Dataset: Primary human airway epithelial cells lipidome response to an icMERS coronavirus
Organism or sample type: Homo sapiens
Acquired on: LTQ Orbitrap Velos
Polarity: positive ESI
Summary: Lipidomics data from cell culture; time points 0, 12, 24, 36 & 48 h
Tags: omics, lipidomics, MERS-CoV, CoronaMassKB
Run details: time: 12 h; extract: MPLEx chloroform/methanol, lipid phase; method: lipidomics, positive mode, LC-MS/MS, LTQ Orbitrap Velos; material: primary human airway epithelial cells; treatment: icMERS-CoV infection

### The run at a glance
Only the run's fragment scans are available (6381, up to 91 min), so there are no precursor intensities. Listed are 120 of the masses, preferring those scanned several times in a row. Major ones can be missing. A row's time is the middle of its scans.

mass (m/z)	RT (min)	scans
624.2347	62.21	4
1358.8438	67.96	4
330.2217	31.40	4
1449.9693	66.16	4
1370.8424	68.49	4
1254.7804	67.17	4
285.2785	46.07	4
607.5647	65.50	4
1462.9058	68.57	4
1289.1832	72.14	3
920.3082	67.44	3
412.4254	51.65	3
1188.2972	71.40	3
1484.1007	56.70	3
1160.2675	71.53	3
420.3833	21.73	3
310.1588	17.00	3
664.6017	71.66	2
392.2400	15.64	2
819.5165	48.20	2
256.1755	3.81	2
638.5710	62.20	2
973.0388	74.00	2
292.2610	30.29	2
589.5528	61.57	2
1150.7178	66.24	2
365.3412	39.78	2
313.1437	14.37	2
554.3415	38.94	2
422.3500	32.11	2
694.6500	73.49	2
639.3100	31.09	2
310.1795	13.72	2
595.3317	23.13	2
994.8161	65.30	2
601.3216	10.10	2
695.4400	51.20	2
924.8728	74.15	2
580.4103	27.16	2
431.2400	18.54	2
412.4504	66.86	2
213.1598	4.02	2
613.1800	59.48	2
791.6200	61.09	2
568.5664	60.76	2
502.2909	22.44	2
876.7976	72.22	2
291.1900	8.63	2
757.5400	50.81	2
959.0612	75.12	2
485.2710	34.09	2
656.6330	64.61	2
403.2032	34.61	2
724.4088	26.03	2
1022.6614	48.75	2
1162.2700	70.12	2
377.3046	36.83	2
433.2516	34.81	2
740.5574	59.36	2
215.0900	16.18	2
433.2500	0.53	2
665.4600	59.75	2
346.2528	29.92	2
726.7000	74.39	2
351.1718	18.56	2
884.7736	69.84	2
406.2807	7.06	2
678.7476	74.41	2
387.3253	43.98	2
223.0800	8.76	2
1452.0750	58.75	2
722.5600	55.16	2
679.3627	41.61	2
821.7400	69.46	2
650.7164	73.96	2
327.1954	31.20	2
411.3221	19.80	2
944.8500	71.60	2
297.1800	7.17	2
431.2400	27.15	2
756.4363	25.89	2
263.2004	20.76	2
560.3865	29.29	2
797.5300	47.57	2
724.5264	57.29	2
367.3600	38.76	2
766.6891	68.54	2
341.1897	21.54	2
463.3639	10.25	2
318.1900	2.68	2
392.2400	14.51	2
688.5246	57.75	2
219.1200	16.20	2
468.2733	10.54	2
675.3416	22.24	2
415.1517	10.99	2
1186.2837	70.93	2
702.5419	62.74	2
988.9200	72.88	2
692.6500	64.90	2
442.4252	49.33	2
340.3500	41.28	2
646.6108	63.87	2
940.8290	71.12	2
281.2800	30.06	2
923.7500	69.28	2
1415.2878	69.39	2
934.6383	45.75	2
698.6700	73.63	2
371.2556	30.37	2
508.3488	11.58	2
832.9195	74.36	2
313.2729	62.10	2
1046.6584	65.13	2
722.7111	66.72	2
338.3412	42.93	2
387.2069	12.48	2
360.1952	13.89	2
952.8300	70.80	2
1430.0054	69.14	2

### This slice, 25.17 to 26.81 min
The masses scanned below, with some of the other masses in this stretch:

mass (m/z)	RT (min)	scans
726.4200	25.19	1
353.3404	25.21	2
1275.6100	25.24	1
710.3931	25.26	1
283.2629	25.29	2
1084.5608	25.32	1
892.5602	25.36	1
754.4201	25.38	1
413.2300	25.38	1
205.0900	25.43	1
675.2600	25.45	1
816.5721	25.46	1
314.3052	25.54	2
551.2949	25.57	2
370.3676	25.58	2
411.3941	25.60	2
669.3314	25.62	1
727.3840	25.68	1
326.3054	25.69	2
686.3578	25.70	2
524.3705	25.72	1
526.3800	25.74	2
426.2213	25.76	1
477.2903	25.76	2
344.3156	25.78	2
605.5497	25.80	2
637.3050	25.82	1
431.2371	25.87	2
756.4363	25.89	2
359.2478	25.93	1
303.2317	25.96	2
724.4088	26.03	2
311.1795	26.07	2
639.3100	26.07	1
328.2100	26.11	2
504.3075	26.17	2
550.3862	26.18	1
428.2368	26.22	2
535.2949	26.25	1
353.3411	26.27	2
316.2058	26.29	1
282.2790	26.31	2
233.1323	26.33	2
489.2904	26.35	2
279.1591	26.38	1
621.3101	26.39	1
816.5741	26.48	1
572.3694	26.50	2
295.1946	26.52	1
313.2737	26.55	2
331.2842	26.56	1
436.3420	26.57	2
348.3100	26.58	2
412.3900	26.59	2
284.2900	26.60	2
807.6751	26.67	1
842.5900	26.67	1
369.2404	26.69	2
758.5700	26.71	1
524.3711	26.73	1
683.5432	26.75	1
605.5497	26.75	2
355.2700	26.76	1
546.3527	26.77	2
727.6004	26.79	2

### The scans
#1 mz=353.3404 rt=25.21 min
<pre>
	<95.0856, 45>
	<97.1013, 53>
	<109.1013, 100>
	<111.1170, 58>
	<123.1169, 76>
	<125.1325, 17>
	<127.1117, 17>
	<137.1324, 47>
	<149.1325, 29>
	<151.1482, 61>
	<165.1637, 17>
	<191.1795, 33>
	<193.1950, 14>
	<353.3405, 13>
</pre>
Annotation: Ion C23H45O2+, likely [M+H]+ of C23H44O2; structure open.
Fragment ions: m/z 95.0856 C7H11+; m/z 97.1013 C7H13+; m/z 109.1013 C8H13+; m/z 111.1170 C8H15+; m/z 123.1169 C9H15+; m/z 125.1325 C9H17+; m/z 127.1117 C8H15O+; m/z 137.1324 C10H17+; m/z 149.1325 C11H17+; m/z 151.1482 C11H19+; m/z 165.1637 C12H21+; m/z 191.1795 C14H23+; m/z 193.1950 C14H25+; m/z 353.3405 C23H45O2+ (precursor)

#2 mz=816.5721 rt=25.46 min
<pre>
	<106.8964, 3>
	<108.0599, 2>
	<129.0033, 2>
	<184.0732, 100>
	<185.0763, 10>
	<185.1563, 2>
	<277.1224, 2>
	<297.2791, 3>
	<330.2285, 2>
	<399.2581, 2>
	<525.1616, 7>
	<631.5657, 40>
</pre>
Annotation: phosphatidylserine; PS 38:2; C44H82NO10P; [M+H]+.
Fragment ions: m/z 631.5657 C41H75O4+

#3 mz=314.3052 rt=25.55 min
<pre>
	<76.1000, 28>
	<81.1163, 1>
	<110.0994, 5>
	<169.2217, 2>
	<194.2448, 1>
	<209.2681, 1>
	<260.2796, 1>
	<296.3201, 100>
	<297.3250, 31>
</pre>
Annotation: Tentative composition C19H40NO2+. Some main peaks are unassigned, so the spectrum may be mixed.

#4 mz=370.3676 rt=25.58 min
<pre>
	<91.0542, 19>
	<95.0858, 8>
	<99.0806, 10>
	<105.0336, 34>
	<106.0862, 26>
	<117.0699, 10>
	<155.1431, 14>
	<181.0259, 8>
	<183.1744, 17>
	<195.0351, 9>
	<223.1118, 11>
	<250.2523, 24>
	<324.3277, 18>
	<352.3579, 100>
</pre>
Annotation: Ion formula C23H48NO2+; adduct and structure open.
Fragment ions: m/z 91.0542 C7H7+; m/z 95.0858 C7H11+; m/z 99.0806 C6H11O+; m/z 106.0862 C4H12NO2+; m/z 155.1431 C10H19O+; m/z 183.1744 C12H23O+; m/z 324.3277 C21H42NO+ loss of C2H6O; m/z 352.3579 C23H46NO+ loss of H2O

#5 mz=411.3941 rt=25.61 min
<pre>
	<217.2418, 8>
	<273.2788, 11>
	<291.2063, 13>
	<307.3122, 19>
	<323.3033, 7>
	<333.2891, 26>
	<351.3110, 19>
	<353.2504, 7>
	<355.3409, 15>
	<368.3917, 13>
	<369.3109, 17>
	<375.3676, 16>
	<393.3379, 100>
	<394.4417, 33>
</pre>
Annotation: Ion formula C25H51N2O2+; adduct and structure open. This ion alone may not settle the call. Some main peaks are unassigned, so the spectrum may be mixed.

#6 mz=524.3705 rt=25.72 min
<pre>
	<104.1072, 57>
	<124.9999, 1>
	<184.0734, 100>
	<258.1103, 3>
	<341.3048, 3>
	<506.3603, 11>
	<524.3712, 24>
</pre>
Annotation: [M+H]+ of LPC 18:0, C26H54NO7P (rule-based lipid annotation).
Fragment ions: m/z 104.1072 C5H14NO+; m/z 184.0734 C5H15NO4P+; m/z 506.3603 C26H53NO6P+ loss of H2O; m/z 524.3712 C26H55NO7P+ (precursor)

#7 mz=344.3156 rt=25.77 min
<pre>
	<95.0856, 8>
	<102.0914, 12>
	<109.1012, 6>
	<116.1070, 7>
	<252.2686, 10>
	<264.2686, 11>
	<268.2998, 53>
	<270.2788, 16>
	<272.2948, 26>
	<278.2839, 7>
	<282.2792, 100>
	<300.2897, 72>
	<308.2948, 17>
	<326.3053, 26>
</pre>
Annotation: Tentative composition C20H42NO3+.
Fragment ions: m/z 95.0856 C7H11+; m/z 102.0914 C5H12NO+; m/z 109.1012 C8H13+; m/z 116.1070 C6H14NO+; m/z 252.2686 C17H34N+ loss of C3H8O3; m/z 264.2686 C18H34N+; m/z 268.2998 C18H38N+ loss of C2H4O3; m/z 270.2788 C17H36NO+ loss of C3H6O2; m/z 272.2948 C17H38NO+ loss of C3H4O2; m/z 278.2839 C19H36N+; m/z 282.2792 C18H36NO+ loss of C2H6O2; m/z 300.2897 C18H38NO2+ loss of C2H4O; m/z 308.2948 C20H38NO+ loss of 2 H2O; m/z 326.3053 C20H40NO2+ loss of H2O

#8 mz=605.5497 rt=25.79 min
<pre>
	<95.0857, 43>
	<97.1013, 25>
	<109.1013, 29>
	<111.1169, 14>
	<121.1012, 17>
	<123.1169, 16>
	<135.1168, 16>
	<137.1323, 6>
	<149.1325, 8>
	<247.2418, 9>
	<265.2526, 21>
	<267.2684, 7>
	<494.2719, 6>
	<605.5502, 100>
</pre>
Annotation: Ion formula C39H73O4+; adduct and structure open.
Fragment ions: m/z 95.0857 C7H11+; m/z 97.1013 C7H13+; m/z 109.1013 C8H13+; m/z 111.1169 C8H15+; m/z 121.1012 C9H13+; m/z 123.1169 C9H15+; m/z 135.1168 C10H15+; m/z 137.1323 C10H17+; m/z 149.1325 C11H17+; m/z 247.2418 C18H31+; m/z 265.2526 C18H33O+; m/z 267.2684 C18H35O+; m/z 605.5502 C39H73O4+ (precursor)

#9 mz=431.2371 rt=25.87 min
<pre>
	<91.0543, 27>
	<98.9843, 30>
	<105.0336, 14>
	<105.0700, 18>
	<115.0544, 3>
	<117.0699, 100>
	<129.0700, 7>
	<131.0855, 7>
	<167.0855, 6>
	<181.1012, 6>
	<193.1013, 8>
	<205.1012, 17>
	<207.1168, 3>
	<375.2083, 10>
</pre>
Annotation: By mass alone: 131.0855 C10H11+, 129.0700 C10H9+, 117.0699 C9H9+, 105.0700 C8H9+, 91.0543 C7H7+.

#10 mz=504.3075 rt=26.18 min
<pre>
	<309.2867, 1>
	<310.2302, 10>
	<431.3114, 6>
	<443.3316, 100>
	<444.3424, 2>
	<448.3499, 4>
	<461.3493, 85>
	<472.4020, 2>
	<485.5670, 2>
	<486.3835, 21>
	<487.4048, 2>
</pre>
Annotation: Ion formula C23H48NNaO7P+; adduct and structure open. This scan alone may not settle the call.

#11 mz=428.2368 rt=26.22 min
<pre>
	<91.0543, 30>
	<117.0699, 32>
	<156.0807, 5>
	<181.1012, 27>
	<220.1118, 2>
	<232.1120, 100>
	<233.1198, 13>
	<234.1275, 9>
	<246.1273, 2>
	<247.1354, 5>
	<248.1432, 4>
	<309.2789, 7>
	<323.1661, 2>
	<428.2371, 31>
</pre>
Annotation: Ranked ion formulas (unconfirmed): C32H30N+ 0.60; C24H34N3O2S+ 0.17. Top candidate: [M+H]+ of C32H29N. Assuming C32H30N+: peaks explained: 234.1275 C17H16N+, 232.1120 C17H14N+, 181.1012 C14H13+, 156.0807 C11H10N+, 117.0699 C9H9+, 91.0543 C7H7+.

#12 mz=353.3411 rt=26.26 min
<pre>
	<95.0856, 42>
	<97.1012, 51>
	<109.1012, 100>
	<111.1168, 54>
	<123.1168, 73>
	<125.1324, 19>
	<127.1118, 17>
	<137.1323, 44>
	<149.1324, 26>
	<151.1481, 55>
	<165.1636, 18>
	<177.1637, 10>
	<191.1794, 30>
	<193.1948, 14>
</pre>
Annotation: Ion C23H45O2+, likely [M+H]+ of C23H44O2; structure open.
Fragment ions: m/z 95.0856 C7H11+; m/z 97.1012 C7H13+; m/z 109.1012 C8H13+; m/z 111.1168 C8H15+; m/z 123.1168 C9H15+; m/z 125.1324 C9H17+; m/z 127.1118 C8H15O+; m/z 137.1323 C10H17+; m/z 149.1324 C11H17+; m/z 151.1481 C11H19+; m/z 165.1636 C12H21+; m/z 177.1637 C13H21+; m/z 191.1794 C14H23+; m/z 193.1948 C14H25+

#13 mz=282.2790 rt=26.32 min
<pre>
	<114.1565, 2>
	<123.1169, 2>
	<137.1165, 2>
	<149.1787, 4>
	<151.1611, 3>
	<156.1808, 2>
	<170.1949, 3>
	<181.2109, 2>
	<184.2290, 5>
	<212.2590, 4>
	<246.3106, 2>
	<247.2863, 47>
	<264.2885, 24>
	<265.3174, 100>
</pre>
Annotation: Tentative composition C18H36NO+. Some main peaks are unassigned, so the spectrum may be mixed.

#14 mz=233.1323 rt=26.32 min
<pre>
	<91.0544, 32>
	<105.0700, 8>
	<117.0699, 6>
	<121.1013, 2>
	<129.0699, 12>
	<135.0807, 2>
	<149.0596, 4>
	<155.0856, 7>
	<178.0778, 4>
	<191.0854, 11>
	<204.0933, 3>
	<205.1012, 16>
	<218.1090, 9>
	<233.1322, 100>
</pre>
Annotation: Ion formula C18H17+; adduct and structure open.
Fragment ions: m/z 91.0544 C7H7+; m/z 105.0700 C8H9+; m/z 117.0699 C9H9+; m/z 129.0699 C10H9+; m/z 155.0856 C12H11+ loss of C6H6; m/z 178.0778 C14H10+•; m/z 191.0854 C15H11+ loss of C3H6; m/z 205.1012 C16H13+ loss of C2H4; m/z 218.1090 C17H14+•; m/z 233.1322 C18H17+ (precursor)

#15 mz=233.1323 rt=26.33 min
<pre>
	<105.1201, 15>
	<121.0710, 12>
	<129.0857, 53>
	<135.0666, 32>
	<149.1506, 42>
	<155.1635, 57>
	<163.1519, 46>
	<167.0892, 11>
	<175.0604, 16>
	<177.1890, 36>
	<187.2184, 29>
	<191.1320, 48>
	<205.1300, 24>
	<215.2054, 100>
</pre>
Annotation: Ion formula C18H17+; adduct and structure open. This scan alone may not settle the call. Some main peaks are unassigned, so the spectrum may be mixed.

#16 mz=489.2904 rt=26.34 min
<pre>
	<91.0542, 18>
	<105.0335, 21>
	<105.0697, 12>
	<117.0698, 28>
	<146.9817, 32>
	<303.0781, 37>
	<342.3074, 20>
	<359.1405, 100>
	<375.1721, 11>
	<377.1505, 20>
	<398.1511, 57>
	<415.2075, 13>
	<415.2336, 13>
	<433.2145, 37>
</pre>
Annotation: By mass alone: 117.0698 C9H9+, 105.0697 C8H9+, 91.0542 C7H7+.

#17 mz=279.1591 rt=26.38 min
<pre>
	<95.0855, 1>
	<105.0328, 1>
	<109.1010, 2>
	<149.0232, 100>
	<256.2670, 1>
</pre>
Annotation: Ion C16H23O4+, likely [M+H]+ of C16H22O4; structure open. Class: Benzene and substituted derivatives.
Fragment ions: m/z 149.0232 C8H5O3+

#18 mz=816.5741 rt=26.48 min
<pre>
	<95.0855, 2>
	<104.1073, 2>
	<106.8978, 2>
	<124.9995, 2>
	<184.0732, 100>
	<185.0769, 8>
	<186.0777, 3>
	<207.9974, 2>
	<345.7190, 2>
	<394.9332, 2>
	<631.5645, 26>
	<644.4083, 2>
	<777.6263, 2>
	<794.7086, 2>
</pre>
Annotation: Lipid PS 38:2 (C44H82NO10P, [M+H]+); chains and positions are not fixed.
Fragment ions: m/z 184.0732 C5H15NO4P+; m/z 631.5645 C41H75O4+

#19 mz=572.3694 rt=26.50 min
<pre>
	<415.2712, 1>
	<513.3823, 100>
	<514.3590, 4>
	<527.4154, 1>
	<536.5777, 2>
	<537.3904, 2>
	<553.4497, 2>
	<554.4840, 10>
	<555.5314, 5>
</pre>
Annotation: Tentative composition C28H56NNaO7P+. This ion alone may not settle the call.

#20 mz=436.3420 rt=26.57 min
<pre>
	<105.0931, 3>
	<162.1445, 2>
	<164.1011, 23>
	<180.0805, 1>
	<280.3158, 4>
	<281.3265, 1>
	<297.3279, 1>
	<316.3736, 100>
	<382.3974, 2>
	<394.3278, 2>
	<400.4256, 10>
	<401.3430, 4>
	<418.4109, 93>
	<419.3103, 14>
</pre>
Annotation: Ion formula C26H46NO4+; adduct and structure open. This scan alone may not settle the call. Some main peaks are unassigned, so the spectrum may be mixed.

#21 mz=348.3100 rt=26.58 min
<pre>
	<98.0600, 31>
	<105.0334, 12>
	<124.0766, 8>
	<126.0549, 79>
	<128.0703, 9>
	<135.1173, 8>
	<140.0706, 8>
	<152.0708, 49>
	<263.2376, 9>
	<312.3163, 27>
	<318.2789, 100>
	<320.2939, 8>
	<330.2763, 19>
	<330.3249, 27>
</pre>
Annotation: By mass alone: 135.1173 C10H15+, 124.0766 C7H10NO+.

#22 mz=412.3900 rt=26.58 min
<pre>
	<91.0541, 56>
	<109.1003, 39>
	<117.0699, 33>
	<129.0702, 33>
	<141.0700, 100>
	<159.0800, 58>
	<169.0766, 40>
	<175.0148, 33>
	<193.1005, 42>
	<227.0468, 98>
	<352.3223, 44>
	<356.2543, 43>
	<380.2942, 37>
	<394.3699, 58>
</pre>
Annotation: By mass alone: 141.0700 C11H9+, 129.0702 C10H9+, 117.0699 C9H9+, 109.1003 C8H13+, 91.0541 C7H7+.

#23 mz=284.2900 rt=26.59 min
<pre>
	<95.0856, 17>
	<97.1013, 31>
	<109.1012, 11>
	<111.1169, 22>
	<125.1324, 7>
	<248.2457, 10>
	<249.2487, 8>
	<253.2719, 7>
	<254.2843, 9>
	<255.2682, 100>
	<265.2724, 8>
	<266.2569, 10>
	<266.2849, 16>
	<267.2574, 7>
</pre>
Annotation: No annotation.

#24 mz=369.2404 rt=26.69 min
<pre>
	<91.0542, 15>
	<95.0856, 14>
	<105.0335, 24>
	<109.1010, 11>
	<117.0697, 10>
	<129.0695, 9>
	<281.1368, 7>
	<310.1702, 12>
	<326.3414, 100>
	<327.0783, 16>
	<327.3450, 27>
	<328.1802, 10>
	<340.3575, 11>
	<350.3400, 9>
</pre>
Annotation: By mass alone: 129.0695 C10H9+, 117.0697 C9H9+, 109.1010 C8H13+, 95.0856 C7H11+, 91.0542 C7H7+.

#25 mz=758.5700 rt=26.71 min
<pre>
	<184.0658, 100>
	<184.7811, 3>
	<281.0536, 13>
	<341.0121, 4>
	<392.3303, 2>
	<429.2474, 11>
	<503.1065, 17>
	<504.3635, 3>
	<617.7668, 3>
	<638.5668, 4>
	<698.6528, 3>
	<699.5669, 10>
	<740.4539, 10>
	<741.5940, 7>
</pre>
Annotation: Ranked ion formulas (unconfirmed): C42H81NO8P+ 0.41.

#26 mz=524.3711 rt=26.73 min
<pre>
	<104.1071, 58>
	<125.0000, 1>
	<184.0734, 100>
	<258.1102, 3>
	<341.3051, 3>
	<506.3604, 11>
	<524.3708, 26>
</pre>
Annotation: [M+H]+ of LPC 18:0, C26H54NO7P (rule-based lipid annotation).
Fragment ions: m/z 104.1071 C5H14NO+; m/z 184.0734 C5H15NO4P+; m/z 506.3604 C26H53NO6P+ loss of H2O; m/z 524.3708 C26H55NO7P+ (precursor)

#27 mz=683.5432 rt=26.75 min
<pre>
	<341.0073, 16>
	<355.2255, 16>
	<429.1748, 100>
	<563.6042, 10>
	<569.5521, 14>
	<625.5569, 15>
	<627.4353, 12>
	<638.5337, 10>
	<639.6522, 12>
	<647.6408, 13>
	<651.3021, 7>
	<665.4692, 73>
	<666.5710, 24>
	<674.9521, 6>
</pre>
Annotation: Tentative composition C38H76NaO8+. This ion alone may not settle the call. Some main peaks are unassigned, so the spectrum may be mixed.

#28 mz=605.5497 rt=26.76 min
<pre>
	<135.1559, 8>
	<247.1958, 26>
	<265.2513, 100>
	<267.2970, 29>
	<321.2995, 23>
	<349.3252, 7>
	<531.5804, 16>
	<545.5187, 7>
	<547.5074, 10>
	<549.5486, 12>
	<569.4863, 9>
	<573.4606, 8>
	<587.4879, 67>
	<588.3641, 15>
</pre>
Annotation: Tentative composition C39H73O4+.

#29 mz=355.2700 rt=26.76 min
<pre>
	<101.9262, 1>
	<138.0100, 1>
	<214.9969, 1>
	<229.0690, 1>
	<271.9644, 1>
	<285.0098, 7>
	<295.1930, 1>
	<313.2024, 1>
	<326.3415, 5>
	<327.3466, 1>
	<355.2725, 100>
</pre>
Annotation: Reads as siloxane background ion.

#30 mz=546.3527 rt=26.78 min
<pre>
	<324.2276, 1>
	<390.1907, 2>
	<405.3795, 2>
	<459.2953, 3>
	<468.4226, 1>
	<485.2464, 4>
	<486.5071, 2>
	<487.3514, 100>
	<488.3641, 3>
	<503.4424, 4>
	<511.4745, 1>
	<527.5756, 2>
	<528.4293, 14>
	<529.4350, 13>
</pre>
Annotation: Comes out with scan 26, and the two masses fit one molecule, C26H54NO7P, as [M+H]+ there and [M+Na]+ here. Tentatively the lipid LPC 18:0 (C26H54NO7P, [M+Na]+). This scan alone may not settle the call.
Fragment ions: m/z 487.3514 C25H53NaO5P+ loss of CHNO2

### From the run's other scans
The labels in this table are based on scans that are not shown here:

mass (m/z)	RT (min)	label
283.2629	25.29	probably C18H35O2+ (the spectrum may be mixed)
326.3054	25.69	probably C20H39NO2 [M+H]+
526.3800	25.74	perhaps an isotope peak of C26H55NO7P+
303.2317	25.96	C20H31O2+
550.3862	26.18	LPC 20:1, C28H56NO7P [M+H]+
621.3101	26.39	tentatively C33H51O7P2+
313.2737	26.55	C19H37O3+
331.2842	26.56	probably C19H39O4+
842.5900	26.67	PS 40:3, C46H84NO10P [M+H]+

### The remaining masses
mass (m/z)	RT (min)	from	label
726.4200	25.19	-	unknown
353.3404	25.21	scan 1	probably C23H44O2 [M+H]+
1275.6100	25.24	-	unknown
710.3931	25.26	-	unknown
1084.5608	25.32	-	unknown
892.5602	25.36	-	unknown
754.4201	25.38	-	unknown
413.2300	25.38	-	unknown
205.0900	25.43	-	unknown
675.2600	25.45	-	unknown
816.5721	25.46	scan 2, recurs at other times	PS 38:2, C44H82NO10P [M+H]+ (perhaps background, or a peak's tail)
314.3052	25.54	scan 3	tentatively C19H40NO2+ (the spectrum may be mixed)
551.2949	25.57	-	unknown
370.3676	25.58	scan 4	C23H48NO2+
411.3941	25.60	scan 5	probably C25H51N2O2+ (the spectrum may be mixed)
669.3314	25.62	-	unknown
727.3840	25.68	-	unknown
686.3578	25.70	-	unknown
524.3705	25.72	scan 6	LPC 18:0, C26H54NO7P [M+H]+
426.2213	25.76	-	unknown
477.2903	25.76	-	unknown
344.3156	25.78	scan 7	tentatively C20H42NO3+
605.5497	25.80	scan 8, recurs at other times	C39H73O4+ (perhaps background, or a peak's tail)
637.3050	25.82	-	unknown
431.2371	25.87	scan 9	unknown
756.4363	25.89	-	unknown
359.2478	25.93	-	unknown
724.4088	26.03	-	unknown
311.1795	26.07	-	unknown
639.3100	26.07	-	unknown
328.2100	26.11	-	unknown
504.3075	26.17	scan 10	probably C23H48NNaO7P+
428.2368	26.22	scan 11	unknown
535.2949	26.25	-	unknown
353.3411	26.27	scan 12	probably C23H44O2 [M+H]+
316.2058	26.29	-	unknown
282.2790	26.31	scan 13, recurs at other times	tentatively C18H36NO+ (the spectrum may be mixed) (perhaps background, or a peak's tail)
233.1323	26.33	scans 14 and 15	C18H17+
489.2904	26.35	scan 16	unknown
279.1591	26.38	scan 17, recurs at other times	probably C16H22O4 [M+H]+ (perhaps background, or a peak's tail)
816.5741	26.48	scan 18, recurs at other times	PS 38:2, C44H82NO10P [M+H]+ (perhaps background, or a peak's tail)
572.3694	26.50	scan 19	tentatively C28H56NNaO7P+
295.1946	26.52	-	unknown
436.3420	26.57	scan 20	probably C26H46NO4+ (the spectrum may be mixed)
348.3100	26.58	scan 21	unknown
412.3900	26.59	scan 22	unknown
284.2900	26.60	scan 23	unknown
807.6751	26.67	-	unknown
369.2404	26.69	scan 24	unknown
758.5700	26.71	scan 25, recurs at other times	unknown (perhaps background, or a peak's tail)
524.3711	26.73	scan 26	LPC 18:0, C26H54NO7P [M+H]+
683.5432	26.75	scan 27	tentatively C38H76NaO8+ (the spectrum may be mixed)
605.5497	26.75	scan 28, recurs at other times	tentatively C39H73O4+ (perhaps background, or a peak's tail)
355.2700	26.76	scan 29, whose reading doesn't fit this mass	unknown
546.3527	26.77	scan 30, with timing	probably [M+Na]+ of the molecule that gives 524.3711 (LPC 18:0)
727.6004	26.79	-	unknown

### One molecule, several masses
- At 26.73 min, 2 masses probably come from one molecule, LPC 18:0 (C26H54NO7P): 524.3711 [M+H]+ and 546.3527 [M+Na]+.